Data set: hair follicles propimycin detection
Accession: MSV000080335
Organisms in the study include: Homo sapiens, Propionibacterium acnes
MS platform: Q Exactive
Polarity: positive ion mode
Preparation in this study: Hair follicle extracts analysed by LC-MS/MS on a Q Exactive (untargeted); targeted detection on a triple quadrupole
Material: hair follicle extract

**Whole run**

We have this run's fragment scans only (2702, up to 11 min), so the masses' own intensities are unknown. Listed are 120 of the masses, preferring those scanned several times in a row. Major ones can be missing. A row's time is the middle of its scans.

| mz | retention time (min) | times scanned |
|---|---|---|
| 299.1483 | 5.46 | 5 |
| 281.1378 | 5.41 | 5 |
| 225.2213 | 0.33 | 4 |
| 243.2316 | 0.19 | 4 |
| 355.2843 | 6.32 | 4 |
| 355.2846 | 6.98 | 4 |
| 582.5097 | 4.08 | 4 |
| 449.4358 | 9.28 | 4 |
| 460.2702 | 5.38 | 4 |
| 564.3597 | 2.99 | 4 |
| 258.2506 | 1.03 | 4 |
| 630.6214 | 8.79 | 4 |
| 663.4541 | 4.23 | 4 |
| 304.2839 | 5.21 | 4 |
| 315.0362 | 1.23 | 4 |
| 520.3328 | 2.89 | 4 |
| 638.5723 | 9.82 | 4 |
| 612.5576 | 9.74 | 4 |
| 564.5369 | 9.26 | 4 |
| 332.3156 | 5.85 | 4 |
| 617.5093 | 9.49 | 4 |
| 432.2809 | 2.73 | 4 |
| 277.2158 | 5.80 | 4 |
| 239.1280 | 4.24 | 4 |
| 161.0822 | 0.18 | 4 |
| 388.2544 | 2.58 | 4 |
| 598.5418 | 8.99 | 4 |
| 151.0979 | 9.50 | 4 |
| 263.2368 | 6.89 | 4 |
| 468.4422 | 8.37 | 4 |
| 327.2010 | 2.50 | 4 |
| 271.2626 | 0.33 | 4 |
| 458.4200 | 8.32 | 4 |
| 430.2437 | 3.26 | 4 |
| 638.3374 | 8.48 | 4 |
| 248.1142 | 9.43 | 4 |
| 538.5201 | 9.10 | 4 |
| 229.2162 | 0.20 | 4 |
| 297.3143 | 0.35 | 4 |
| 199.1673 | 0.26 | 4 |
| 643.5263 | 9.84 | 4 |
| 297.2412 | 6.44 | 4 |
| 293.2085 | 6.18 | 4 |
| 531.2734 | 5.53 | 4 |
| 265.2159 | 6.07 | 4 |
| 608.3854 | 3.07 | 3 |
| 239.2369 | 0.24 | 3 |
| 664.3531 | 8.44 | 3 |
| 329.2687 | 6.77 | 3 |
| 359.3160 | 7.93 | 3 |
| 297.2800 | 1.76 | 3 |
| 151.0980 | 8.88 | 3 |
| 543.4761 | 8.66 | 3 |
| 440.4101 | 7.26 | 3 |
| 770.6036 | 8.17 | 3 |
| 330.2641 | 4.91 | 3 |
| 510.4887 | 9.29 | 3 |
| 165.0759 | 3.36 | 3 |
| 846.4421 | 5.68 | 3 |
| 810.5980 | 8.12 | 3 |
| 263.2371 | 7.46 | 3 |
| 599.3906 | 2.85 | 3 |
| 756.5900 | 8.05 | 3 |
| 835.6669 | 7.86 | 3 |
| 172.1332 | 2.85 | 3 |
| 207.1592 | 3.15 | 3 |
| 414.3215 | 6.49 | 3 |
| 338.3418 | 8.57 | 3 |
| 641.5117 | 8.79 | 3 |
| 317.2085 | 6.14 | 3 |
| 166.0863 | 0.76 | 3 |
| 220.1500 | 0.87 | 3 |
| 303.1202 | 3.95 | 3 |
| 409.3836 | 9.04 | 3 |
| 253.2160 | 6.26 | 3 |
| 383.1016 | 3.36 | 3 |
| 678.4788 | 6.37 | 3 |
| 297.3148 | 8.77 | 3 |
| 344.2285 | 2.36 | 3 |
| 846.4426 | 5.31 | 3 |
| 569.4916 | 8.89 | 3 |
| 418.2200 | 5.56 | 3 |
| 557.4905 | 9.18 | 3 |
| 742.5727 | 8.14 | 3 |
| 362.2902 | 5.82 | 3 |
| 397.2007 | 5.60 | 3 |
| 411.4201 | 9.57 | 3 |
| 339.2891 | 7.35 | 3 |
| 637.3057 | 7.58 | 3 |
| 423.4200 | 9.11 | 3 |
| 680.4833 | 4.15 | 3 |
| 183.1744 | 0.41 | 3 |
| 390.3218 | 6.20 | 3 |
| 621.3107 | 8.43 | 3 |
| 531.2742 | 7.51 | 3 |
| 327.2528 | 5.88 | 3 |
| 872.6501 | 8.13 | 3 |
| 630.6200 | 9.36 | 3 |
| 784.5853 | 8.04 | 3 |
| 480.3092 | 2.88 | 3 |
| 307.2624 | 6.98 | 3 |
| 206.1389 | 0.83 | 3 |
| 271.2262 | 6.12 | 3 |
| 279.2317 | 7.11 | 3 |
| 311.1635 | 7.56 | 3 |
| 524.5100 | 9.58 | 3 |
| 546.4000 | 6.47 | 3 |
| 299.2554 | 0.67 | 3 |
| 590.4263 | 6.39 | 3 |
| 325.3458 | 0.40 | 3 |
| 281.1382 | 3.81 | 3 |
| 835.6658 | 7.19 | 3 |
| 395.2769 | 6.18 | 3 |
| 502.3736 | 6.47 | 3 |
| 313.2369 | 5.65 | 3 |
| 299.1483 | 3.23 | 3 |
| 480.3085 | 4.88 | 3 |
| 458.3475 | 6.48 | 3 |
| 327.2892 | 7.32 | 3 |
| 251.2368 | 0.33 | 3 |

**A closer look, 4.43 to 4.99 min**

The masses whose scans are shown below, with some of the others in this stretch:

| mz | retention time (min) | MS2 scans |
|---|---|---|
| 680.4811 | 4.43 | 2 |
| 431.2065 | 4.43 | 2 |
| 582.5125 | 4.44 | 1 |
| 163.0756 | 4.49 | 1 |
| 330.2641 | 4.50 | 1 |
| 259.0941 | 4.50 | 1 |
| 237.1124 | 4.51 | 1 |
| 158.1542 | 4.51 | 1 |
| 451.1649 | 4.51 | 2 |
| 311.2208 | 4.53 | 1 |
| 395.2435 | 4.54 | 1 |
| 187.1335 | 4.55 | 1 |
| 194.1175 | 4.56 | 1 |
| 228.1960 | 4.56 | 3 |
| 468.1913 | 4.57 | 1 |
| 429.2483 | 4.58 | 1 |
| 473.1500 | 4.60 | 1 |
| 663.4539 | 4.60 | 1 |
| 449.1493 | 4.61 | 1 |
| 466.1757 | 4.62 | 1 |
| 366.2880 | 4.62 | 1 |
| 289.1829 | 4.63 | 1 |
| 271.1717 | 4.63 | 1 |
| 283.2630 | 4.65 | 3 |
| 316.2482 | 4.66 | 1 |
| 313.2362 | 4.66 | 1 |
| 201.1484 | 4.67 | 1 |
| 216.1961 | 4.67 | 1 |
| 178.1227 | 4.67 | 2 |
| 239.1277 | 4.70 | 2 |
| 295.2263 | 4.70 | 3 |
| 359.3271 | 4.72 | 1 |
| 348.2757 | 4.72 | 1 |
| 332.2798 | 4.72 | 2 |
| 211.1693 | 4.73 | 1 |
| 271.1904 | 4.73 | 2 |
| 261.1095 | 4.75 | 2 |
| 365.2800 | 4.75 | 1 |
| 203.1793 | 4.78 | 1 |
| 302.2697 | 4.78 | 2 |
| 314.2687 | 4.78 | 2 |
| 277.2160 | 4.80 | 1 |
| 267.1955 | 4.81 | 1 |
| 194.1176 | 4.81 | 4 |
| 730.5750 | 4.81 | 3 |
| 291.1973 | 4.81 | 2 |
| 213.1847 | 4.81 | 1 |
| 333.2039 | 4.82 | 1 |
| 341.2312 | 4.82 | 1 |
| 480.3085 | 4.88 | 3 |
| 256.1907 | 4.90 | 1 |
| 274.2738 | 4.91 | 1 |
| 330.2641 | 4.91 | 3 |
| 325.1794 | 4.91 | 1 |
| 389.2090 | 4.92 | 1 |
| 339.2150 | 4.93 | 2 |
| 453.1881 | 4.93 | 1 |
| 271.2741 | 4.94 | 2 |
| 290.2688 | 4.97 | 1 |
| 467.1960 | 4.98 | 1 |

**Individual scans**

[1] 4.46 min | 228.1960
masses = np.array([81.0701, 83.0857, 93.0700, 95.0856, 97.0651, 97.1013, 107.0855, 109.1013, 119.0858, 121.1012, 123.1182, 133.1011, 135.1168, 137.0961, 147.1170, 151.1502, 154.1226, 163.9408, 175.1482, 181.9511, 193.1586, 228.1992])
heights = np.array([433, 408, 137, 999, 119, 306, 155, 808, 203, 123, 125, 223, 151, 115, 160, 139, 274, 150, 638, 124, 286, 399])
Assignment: Ion formula C13H26NO2+; adduct and structure open. Estimated probability 1.00. Likely class: Fatty Acyls.
Peak formulas, by exact mass: 193.1586 C13H21O+ (loss of H2O + NH3); 175.1482 C13H19+ (loss of 2 H2O + NH3); 154.1226 C9H16NO+ (loss of C4H10O); 147.1170 C11H15+; 133.1011 C10H13+; 119.0858 C9H11+; 109.1013 C8H13+ (loss of C5H13NO2); 107.0855 C8H11+; 97.1013 C7H13+ (loss of C6H13NO2); 97.0651 C6H9O+ (loss of C7H17NO); 95.0856 C7H11+ (loss of C6H15NO2); 93.0700 C7H9+; 83.0857 C6H11+ (loss of C7H15NO2); 81.0701 C6H9+ (loss of C7H17NO2)

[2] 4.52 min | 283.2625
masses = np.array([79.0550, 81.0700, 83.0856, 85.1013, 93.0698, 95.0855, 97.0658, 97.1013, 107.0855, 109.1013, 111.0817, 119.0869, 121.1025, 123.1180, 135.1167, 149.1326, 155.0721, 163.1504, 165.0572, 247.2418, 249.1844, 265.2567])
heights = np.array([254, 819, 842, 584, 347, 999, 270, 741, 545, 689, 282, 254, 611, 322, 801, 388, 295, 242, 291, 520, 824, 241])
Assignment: Ion formula C18H35O2+; adduct and structure open. Estimated probability 1.00.
Peak formulas, by exact mass: 247.2418 C18H31+ (loss of 2 H2O); 109.1013 C8H13+ (loss of C10H22O2); 107.0855 C8H11+; 97.1013 C7H13+ (loss of C11H22O2); 95.0855 C7H11+ (loss of C11H24O2); 93.0698 C7H9+; 85.1013 C6H13+ (loss of C12H22O2); 83.0856 C6H11+; 81.0700 C6H9+; 79.0550 C6H7+

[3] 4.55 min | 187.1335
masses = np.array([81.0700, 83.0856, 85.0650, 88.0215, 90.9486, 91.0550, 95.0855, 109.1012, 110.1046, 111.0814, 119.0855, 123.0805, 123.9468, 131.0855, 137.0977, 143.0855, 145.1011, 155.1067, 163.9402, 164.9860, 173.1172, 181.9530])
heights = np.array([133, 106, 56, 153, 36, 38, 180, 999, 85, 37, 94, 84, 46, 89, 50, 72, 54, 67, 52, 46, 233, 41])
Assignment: C10H19O3+; most likely C10H18O3 as [M+H]+. No structure assigned. Estimated probability 0.94.
Peak formulas, by exact mass: 173.1172 C9H17O3+ (loss of CH2); 155.1067 C9H15O2+ (loss of CH4O); 123.0805 C8H11O+; 119.0855 C9H11+; 109.1012 C8H13+ (loss of C2H6O3); 95.0855 C7H11+ (loss of C3H8O3); 85.0650 C5H9O+ (loss of C5H10O2); 83.0856 C6H11+ (loss of C4H8O3); 81.0700 C6H9+ (loss of C4H10O3)
Structure candidates for C10H18O3 [M+H]+, most likely first: Methyl 9-oxononanoate, COC(=O)CCCCCCCC=O: 0.29; none of these: 0.71

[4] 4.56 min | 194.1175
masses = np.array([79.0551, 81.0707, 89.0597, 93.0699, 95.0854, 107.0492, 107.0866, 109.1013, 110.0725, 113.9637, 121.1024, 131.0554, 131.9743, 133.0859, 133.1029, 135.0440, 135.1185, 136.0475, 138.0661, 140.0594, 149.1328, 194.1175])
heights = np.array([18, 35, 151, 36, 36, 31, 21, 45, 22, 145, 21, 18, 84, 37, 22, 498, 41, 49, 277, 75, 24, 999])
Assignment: Ion formula C11H16NO2+; adduct and structure open. Estimated probability 0.99.
Peak formulas, by exact mass: 194.1175 C11H16NO2+ precursor; 135.0440 C8H7O2+ (loss of C3H9N); 109.1013 C8H13+ (loss of C3H3NO2); 107.0492 C7H7O+ (loss of C4H9NO); 95.0854 C7H11+ (loss of C4H5NO2); 93.0699 C7H9+ (loss of C4H7NO2); 81.0707 C6H9+ (loss of C5H7NO2)

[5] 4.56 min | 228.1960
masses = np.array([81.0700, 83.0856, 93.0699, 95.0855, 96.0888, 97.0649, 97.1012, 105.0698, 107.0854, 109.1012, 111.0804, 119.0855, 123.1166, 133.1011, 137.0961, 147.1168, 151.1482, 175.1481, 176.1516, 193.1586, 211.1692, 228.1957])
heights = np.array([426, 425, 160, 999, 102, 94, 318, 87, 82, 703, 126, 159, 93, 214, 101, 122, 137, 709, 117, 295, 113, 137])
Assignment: Ion formula C13H26NO2+; adduct and structure open. Estimated probability 1.00. Likely class: Fatty Acyls.
Peak formulas, by exact mass: 228.1957 C13H26NO2+ precursor; 211.1692 C13H23O2+ (loss of NH3); 193.1586 C13H21O+ (loss of H2O + NH3); 175.1481 C13H19+ (loss of 2 H2O + NH3); 151.1482 C11H19+ (loss of C2H7NO2); 147.1168 C11H15+; 133.1011 C10H13+; 119.0855 C9H11+; 111.0804 C7H11O+ (loss of C6H15NO); 109.1012 C8H13+ (loss of C5H13NO2); 107.0854 C8H11+; 105.0698 C8H9+; 97.1012 C7H13+ (loss of C6H13NO2); 97.0649 C6H9O+ (loss of C7H17NO); 95.0855 C7H11+ (loss of C6H15NO2); 93.0699 C7H9+; 83.0856 C6H11+ (loss of C7H15NO2); 81.0700 C6H9+ (loss of C7H17NO2)

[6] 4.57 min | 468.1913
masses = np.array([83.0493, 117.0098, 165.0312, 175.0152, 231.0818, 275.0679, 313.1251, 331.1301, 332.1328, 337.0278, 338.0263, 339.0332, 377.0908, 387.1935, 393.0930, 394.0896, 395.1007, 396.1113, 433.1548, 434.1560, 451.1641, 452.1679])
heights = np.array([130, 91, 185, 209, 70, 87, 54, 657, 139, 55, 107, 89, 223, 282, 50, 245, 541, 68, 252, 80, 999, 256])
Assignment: Ranked ion formulas (unconfirmed): C21H31N3O7P+ 0.18. Mass differences fit NH3 to 451.1641, H2O + NH3 to 433.1548. Small ions: 83.0493 C5H7O+.

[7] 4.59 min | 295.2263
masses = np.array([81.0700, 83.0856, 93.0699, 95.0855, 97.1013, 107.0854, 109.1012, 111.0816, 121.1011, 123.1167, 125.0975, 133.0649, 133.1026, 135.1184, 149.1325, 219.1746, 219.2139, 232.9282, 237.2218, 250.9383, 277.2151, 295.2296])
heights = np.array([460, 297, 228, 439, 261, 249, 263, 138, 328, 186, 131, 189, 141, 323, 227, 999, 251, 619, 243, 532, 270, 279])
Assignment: Ion formula C18H31O3+; adduct and structure open. Estimated probability 0.92.
Peak formulas, by exact mass: 295.2296 C18H31O3+ precursor; 277.2151 C18H29O2+ (loss of H2O); 237.2218 C16H29O+ (loss of C2H2O2); 219.1746 C15H23O+ (loss of C3H8O2); 133.0649 C9H9O+; 109.1012 C8H13+ (loss of C10H18O3); 107.0854 C8H11+ (loss of C10H20O3); 97.1013 C7H13+ (loss of C11H18O3); 95.0855 C7H11+; 93.0699 C7H9+; 83.0856 C6H11+; 81.0700 C6H9+

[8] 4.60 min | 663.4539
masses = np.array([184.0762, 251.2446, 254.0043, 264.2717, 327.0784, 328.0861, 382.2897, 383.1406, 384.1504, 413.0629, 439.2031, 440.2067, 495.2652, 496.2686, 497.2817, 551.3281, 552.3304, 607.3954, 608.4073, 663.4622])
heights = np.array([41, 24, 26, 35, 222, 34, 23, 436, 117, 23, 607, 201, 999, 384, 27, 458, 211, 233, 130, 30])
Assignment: Putatively Tris(2,4-di-tert-butylphenyl)phosphate (C42H63O4P, [M+H]+): CC(C)(C)c1ccc(OP(=O)(Oc2ccc(C(C)(C)C)cc2C(C)(C)C)Oc2ccc(C(C)(C)C)cc2C(C)(C)C)c(C(C)(C)C)c1.
Peak formulas, by exact mass: 551.3281 C34H48O4P+ (loss of C8H16); 495.2652 C30H40O4P+ (loss of C12H24); 439.2031 C26H32O4P+; 384.1504 C22H25O4P+•; 383.1406 C22H24O4P+; 327.0784 C18H16O4P+

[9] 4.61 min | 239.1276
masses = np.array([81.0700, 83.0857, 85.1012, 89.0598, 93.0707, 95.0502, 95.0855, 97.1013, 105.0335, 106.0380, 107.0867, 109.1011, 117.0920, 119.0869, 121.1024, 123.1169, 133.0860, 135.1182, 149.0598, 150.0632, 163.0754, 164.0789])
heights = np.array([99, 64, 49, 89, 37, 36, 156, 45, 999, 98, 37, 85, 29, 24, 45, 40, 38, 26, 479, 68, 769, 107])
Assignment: C13H19O4+; most likely C13H18O4 as [M+H]+. No structure assigned. Estimated probability 0.94.
Peak formulas, by exact mass: 163.0754 C10H11O2+ (loss of C3H8O2); 149.0598 C9H9O2+ (loss of C4H10O2); 109.1011 C8H13+ (loss of C5H6O4); 105.0335 C7H5O+ (loss of C6H14O3); 97.1013 C7H13+ (loss of C6H6O4); 95.0855 C7H11+ (loss of C6H8O4); 89.0598 C4H9O2+ (loss of C9H10O2); 85.1012 C6H13+ (loss of C7H6O4); 83.0857 C6H11+ (loss of C7H8O4); 81.0700 C6H9+ (loss of C7H10O4)

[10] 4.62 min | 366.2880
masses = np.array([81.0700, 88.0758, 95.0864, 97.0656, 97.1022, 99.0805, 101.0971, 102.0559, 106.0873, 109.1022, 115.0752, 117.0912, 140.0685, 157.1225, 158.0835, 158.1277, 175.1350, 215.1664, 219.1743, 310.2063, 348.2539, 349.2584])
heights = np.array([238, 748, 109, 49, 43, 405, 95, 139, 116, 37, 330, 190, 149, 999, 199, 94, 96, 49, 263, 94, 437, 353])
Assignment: Small ions: 157.1225 C9H17O2+, 117.0912 C6H13O2+, 95.0864 C7H11+, 88.0758 C4H10NO+, 81.0700 C6H9+.

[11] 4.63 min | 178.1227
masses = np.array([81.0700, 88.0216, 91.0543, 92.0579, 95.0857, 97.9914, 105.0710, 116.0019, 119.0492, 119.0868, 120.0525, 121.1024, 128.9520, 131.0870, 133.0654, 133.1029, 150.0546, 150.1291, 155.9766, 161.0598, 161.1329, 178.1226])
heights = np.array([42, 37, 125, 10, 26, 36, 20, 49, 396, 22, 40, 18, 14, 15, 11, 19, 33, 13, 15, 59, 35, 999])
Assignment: Ion formula C11H16NO+; adduct and structure open. Estimated probability 1.00.
Peak formulas, by exact mass: 178.1226 C11H16NO+ precursor; 119.0492 C8H7O+ (loss of C3H9N); 95.0857 C7H11+ (loss of C4H5NO); 91.0543 C7H7+ (loss of C4H9NO); 81.0700 C6H9+ (loss of C5H7NO)

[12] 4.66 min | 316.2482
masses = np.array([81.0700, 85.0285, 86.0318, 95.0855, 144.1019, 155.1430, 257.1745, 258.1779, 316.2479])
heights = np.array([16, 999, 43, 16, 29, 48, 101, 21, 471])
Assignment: [M+H]+ of CAR 10:0, C17H33NO4 (rule-based lipid annotation).
Peak formulas, by exact mass: 316.2479 C17H34NO4+ precursor; 257.1745 C14H25O4+ (loss of C3H9N); 155.1430 C10H19O+ (loss of C7H15NO3); 85.0285 C4H5O2+

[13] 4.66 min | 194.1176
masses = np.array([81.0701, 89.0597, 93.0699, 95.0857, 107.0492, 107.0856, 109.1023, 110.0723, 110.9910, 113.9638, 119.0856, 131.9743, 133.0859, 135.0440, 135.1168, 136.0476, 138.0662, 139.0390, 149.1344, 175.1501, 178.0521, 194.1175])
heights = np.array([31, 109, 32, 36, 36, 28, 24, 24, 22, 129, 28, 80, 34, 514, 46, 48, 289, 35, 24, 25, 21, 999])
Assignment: Ion formula C11H16NO2+; adduct and structure open. Estimated probability 0.99.
Peak formulas, by exact mass: 194.1175 C11H16NO2+ precursor; 135.0440 C8H7O2+ (loss of C3H9N); 119.0856 C9H11+ (loss of C2H5NO2); 107.0856 C8H11+ (loss of C3H5NO2); 107.0492 C7H7O+ (loss of C4H9NO); 95.0857 C7H11+ (loss of C4H5NO2); 93.0699 C7H9+ (loss of C4H7NO2); 81.0701 C6H9+ (loss of C5H7NO2)

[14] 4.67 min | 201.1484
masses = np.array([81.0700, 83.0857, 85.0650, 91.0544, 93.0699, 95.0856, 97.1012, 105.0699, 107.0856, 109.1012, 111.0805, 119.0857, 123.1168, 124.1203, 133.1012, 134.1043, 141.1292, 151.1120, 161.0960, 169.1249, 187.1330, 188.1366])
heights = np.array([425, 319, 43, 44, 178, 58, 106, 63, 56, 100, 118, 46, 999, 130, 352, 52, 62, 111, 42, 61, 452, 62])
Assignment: C11H21O3+; most likely C11H20O3 as [M+H]+. No structure assigned. Estimated probability 0.98. Likely class: Fatty Acyls.
Peak formulas, by exact mass: 187.1330 C10H19O3+ (loss of CH2); 151.1120 C10H15O+; 133.1012 C10H13+; 119.0857 C9H11+; 111.0805 C7H11O+ (loss of C4H10O2); 109.1012 C8H13+ (loss of C3H8O3); 107.0856 C8H11+; 105.0699 C8H9+; 97.1012 C7H13+ (loss of C4H8O3); 95.0856 C7H11+ (loss of C4H10O3); 93.0699 C7H9+; 91.0544 C7H7+; 85.0650 C5H9O+ (loss of C6H12O2); 83.0857 C6H11+ (loss of C5H10O3); 81.0700 C6H9+ (loss of C5H12O3)
Structure candidates for C11H20O3 [M+H]+, most likely first: Methyl 9-oxodecanoate, COC(=O)CCCCCCCC(C)=O: 0.43; methyl (2S,4S,6R)-2,4,6-trimethyl-7-oxoheptanoate, COC(=O)C(C)CC(C)CC(C)C=O: 0.05; none of these: 0.52

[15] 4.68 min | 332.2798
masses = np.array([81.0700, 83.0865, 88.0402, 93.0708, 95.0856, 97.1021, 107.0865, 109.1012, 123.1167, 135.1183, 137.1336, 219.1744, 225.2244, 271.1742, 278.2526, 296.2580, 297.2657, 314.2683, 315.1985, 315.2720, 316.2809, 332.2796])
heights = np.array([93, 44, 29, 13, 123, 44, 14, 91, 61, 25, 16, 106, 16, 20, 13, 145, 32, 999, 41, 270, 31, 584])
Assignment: C18H38NO4+; most likely C18H37NO4 as [M+H]+. No structure assigned. Estimated probability 0.72.
Peak formulas, by exact mass: 332.2796 C18H38NO4+ precursor; 314.2683 C18H36NO3+ (loss of H2O); 296.2580 C18H34NO2+ (loss of 2 H2O); 219.1744 C15H23O+; 109.1012 C8H13+; 97.1021 C7H13+; 95.0856 C7H11+; 83.0865 C6H11+; 81.0700 C6H9+

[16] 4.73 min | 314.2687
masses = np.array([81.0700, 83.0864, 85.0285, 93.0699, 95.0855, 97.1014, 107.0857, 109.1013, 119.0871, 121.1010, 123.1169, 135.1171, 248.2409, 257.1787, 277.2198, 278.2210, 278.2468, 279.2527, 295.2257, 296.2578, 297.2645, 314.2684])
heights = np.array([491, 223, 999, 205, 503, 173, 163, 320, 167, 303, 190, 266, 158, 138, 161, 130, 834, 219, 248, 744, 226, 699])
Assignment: Elutes with scan 15, and the two masses fit one molecule, C18H37NO4, as [M+H]+ there and [M+H-H2O]+ here. The ion is then C18H36NO3+.
Peak formulas, by exact mass: 314.2684 C18H36NO3+ precursor; 296.2578 C18H34NO2+ (loss of H2O); 278.2468 C18H32NO+ (loss of 2 H2O); 109.1013 C8H13+; 107.0857 C8H11+; 97.1014 C7H13+; 95.0855 C7H11+; 93.0699 C7H9+; 85.0285 C4H5O2+; 83.0864 C6H11+; 81.0700 C6H9+

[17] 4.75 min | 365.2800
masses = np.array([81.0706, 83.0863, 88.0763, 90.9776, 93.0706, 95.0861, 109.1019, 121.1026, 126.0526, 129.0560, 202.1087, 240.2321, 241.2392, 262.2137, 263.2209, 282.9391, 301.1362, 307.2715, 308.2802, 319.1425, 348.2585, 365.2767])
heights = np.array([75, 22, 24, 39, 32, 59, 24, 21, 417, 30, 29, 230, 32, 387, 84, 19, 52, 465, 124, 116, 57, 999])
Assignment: Likely Lauramidopropyl betaine, CCCCCCCCCCCC(=O)NCCC[N+](C)(C)CC(=O)[O-] or a close isomer (C19H38N2O3, [M+Na]+). Estimated probability 0.89. Likely class: Carboxylic acids and derivatives.
Peak formulas, by exact mass: 365.2767 C19H38N2NaO3+ precursor; 307.2715 C17H36N2NaO+ (loss of C2H2O2); 262.2137 C15H29NNaO+ (loss of C4H9NO2); 240.2321 C15H30NO+ (loss of C4H8NNaO2); 126.0526 C4H9NNaO2+; 109.1019 C8H13+; 95.0861 C7H11+; 93.0706 C7H9+; 88.0763 C4H10NO+; 83.0863 C6H11+; 81.0706 C6H9+

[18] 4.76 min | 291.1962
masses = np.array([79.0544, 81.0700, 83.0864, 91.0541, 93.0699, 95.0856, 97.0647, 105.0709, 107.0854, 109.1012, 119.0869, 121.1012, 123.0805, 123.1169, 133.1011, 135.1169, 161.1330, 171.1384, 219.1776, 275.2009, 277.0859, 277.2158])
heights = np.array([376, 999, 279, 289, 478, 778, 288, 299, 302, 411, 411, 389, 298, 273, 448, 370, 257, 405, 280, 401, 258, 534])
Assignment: Ion formula C18H27O3+; adduct and structure open. Estimated probability 0.99.
Peak formulas, by exact mass: 171.1384 C10H19O2+ (loss of C8H8O); 161.1330 C12H17+ (loss of C6H10O3); 133.1011 C10H13+ (loss of C8H14O3); 123.0805 C8H11O+ (loss of C10H16O2); 109.1012 C8H13+ (loss of C10H14O3); 107.0854 C8H11+ (loss of C10H16O3); 97.0647 C6H9O+ (loss of C12H18O2); 95.0856 C7H11+ (loss of C11H16O3); 93.0699 C7H9+ (loss of C11H18O3); 91.0541 C7H7+; 83.0864 C6H11+; 81.0700 C6H9+; 79.0544 C6H7+

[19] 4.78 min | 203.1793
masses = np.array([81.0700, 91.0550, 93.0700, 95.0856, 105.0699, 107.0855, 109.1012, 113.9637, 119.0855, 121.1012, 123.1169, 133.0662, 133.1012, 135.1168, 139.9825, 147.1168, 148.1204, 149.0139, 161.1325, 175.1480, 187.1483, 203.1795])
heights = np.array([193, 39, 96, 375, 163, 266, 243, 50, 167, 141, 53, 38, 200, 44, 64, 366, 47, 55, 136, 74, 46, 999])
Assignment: Ion formula C15H23+; adduct and structure open. Estimated probability 1.00.
Peak formulas, by exact mass: 203.1795 C15H23+ precursor; 187.1483 C14H19+ (loss of CH4); 175.1480 C13H19+ (loss of C2H4); 161.1325 C12H17+ (loss of C3H6); 147.1168 C11H15+ (loss of C4H8); 133.1012 C10H13+ (loss of C5H10); 119.0855 C9H11+ (loss of C6H12); 109.1012 C8H13+ (loss of C7H10); 107.0855 C8H11+ (loss of C7H12); 105.0699 C8H9+ (loss of C7H14); 95.0856 C7H11+ (loss of C8H12); 93.0700 C7H9+ (loss of C8H14); 91.0550 C7H7+ (loss of C8H16); 81.0700 C6H9+ (loss of C9H14)

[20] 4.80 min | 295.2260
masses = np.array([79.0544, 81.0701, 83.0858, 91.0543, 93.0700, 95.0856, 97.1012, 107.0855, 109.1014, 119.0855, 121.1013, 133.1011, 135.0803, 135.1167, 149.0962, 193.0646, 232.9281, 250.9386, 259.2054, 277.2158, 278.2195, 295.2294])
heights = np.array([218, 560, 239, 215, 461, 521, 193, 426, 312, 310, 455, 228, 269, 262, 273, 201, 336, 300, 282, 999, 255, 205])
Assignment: Ion formula C18H31O3+; adduct and structure open. Estimated probability 1.00.
Peak formulas, by exact mass: 295.2294 C18H31O3+ precursor; 277.2158 C18H29O2+ (loss of H2O); 259.2054 C18H27O+ (loss of 2 H2O); 149.0962 C10H13O+ (loss of C8H18O2); 135.0803 C9H11O+ (loss of C9H20O2); 133.1011 C10H13+ (loss of C8H18O3); 119.0855 C9H11+ (loss of C9H20O3); 109.1014 C8H13+ (loss of C10H18O3); 107.0855 C8H11+ (loss of C10H20O3); 97.1012 C7H13+ (loss of C11H18O3); 95.0856 C7H11+; 93.0700 C7H9+; 91.0543 C7H7+; 83.0858 C6H11+; 81.0701 C6H9+; 79.0544 C6H7+

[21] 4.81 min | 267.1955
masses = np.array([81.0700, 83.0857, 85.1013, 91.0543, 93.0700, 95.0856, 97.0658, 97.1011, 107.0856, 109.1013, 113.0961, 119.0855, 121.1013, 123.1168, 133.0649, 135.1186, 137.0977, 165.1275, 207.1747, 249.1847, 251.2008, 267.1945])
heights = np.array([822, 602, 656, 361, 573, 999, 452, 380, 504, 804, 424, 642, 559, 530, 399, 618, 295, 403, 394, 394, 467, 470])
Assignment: Ion formula C16H27O3+; adduct and structure open. Estimated probability 0.99.
Peak formulas, by exact mass: 267.1945 C16H27O3+ precursor; 249.1847 C16H25O2+ (loss of H2O); 207.1747 C14H23O+ (loss of C2H4O2); 165.1275 C11H17O+ (loss of C5H10O2); 133.0649 C9H9O+; 119.0855 C9H11+ (loss of C7H16O3); 113.0961 C7H13O+ (loss of C9H14O2); 109.1013 C8H13+ (loss of C8H14O3); 107.0856 C8H11+ (loss of C8H16O3); 97.1011 C7H13+ (loss of C9H14O3); 97.0658 C6H9O+ (loss of C10H18O2); 95.0856 C7H11+ (loss of C9H16O3); 93.0700 C7H9+ (loss of C9H18O3); 91.0543 C7H7+ (loss of C9H20O3); 85.1013 C6H13+ (loss of C10H14O3); 83.0857 C6H11+ (loss of C10H16O3); 81.0700 C6H9+ (loss of C10H18O3)

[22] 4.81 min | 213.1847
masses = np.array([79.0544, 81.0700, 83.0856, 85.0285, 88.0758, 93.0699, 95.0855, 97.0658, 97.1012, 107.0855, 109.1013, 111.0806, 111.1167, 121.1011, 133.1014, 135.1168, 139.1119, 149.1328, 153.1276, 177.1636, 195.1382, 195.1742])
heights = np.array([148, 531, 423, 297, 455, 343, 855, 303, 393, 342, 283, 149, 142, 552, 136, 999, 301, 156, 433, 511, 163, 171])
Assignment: C13H25O2+; most likely C13H24O2 as [M+H]+. No structure assigned. Estimated probability 0.87.
Peak formulas, by exact mass: 195.1742 C13H23O+ (loss of H2O); 177.1636 C13H21+ (loss of 2 H2O); 153.1276 C10H17O+ (loss of C3H8O); 139.1119 C9H15O+ (loss of C4H10O); 133.1014 C10H13+; 111.1167 C8H15+ (loss of C5H10O2); 111.0806 C7H11O+ (loss of C6H14O); 109.1013 C8H13+ (loss of C5H12O2); 107.0855 C8H11+; 97.1012 C7H13+ (loss of C6H12O2); 97.0658 C6H9O+ (loss of C7H16O); 95.0855 C7H11+ (loss of C6H14O2); 93.0699 C7H9+; 85.0285 C4H5O2+ (loss of C9H20); 83.0856 C6H11+ (loss of C7H14O2); 81.0700 C6H9+ (loss of C7H16O2); 79.0544 C6H7+

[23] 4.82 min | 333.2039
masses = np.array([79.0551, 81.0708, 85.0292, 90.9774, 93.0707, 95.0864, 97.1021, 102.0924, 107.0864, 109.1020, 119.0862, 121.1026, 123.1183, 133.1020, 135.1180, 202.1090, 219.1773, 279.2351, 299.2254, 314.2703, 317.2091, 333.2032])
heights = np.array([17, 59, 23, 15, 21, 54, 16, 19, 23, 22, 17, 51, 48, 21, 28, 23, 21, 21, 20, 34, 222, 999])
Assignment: Tentative composition C18H30NaO4+.

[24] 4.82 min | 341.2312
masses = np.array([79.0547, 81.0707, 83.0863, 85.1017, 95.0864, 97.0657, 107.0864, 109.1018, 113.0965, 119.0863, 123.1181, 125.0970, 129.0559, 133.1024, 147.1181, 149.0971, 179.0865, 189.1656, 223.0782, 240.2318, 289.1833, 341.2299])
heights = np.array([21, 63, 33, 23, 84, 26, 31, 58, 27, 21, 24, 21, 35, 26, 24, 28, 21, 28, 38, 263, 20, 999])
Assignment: Small ions: 125.0970 C8H13O+, 119.0863 C9H11+, 113.0965 C7H13O+, 109.1018 C8H13+, 107.0864 C8H11+, 97.0657 C6H9O+, 95.0864 C7H11+, 85.1017 C6H13+, 83.0863 C6H11+, 81.0707 C6H9+, 79.0547 C6H7+.

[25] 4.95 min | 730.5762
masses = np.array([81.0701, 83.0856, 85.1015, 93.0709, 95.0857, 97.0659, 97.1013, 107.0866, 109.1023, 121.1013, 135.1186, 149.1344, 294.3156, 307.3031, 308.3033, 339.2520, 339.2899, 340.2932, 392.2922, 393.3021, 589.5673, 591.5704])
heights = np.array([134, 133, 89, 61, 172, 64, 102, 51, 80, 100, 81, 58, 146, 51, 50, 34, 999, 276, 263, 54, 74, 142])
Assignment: Ion formula C41H81NO7P+; adduct and structure open. Estimated probability 0.99. Likely class: Glycerophospholipids.
Peak formulas, by exact mass: 591.5704 C39H75O3+ (loss of C2H6NO4P); 589.5673 C36H78O3P+ (loss of C5H3NO4); 392.2922 C20H43NO4P+; 339.2899 C21H39O3+; 294.3156 C20H40N+; 97.1013 C7H13+; 95.0857 C7H11+; 93.0709 C7H9+; 85.1015 C6H13+; 83.0856 C6H11+; 81.0701 C6H9+

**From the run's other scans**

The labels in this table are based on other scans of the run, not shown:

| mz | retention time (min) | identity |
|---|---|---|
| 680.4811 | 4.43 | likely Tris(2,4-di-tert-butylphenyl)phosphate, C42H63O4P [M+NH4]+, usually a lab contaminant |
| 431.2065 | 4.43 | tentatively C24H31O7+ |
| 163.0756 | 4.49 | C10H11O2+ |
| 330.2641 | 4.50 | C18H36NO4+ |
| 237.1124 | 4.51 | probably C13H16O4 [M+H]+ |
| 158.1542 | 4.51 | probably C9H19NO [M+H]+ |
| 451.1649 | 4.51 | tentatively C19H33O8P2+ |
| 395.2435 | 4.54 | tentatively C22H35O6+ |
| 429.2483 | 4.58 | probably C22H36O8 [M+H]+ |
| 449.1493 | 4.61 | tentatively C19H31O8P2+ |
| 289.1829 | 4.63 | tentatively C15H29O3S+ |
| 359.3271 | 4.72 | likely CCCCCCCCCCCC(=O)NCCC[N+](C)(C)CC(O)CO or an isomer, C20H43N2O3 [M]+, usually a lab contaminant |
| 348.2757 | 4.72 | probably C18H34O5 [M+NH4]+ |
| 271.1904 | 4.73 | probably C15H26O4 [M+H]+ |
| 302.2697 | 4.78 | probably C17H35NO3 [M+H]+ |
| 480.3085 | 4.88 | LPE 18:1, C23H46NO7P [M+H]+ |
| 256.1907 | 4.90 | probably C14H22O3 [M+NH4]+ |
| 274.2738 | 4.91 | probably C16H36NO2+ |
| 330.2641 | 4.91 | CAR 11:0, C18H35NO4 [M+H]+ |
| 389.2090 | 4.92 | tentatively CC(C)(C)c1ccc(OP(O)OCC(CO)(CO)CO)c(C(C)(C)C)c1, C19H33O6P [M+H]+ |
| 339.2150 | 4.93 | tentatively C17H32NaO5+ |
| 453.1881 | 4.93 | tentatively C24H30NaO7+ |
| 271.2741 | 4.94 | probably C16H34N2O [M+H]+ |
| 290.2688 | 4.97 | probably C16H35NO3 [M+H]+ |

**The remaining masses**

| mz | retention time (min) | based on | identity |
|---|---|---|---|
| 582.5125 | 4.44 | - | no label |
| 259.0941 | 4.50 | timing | probably [M+Na]+ of the molecule that gives 237.1124 (C13H16O4) |
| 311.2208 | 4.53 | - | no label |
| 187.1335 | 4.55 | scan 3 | probably C10H18O3 [M+H]+ |
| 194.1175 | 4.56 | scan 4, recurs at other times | C11H16NO2+ (perhaps background, or a peak's tail) |
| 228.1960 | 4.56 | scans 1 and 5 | C13H26NO2+ |
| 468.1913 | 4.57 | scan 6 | no label |
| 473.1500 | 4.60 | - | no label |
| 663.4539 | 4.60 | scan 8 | putatively Tris(2,4-di-tert-butylphenyl)phosphate, C42H63O4P [M+H]+, usually a lab contaminant |
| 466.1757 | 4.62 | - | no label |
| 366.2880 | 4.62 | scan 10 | no label |
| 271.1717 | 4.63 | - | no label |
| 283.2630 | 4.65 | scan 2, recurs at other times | C18H35O2+ (perhaps background, or a peak's tail) |
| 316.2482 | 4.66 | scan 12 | CAR 10:0, C17H33NO4 [M+H]+ |
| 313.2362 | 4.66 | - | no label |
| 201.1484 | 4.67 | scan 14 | probably C11H20O3 [M+H]+ |
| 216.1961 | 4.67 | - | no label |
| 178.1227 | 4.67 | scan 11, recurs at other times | C11H16NO+ (perhaps background, or a peak's tail) |
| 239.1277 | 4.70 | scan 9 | probably C13H18O4 [M+H]+ |
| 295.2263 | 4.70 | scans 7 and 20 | C18H31O3+ |
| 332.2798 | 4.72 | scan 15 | probably C18H37NO4 [M+H]+ |
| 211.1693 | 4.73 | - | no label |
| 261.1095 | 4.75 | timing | probably [M+Na]+ of the molecule that gives 239.1277 (C13H18O4) |
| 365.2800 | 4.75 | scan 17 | likely Lauramidopropyl betaine or an isomer, C19H38N2O3 [M+Na]+, usually a lab contaminant |
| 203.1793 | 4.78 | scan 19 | C15H23+ |
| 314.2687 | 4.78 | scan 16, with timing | probably [M+H-H2O]+ of the molecule that gives 332.2798 (C18H37NO4) |
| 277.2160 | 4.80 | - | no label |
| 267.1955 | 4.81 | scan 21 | C16H27O3+ |
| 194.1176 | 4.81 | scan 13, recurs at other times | C11H16NO2+ (perhaps background, or a peak's tail) |
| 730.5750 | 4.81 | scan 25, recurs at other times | C41H81NO7P+ (perhaps background, or a peak's tail) |
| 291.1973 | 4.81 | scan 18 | C18H27O3+ |
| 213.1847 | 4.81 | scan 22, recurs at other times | probably C13H24O2 [M+H]+ (perhaps background, or a peak's tail) |
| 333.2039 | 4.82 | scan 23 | tentatively C18H30NaO4+ |
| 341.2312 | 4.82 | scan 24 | no label |
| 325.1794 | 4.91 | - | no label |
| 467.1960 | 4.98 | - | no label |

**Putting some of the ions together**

- At 4.51 min, 2 masses probably come from one molecule, C13H16O4: 237.1124 [M+H]+ and 259.0941 [M+Na]+.
- At 4.70 min, 2 masses probably come from one molecule, C13H18O4: 239.1277 [M+H]+ and 261.1095 [M+Na]+.
- At 4.72 min, 2 masses probably come from one molecule, C18H37NO4: 332.2798 [M+H]+ and 314.2687 [M+H-H2O]+.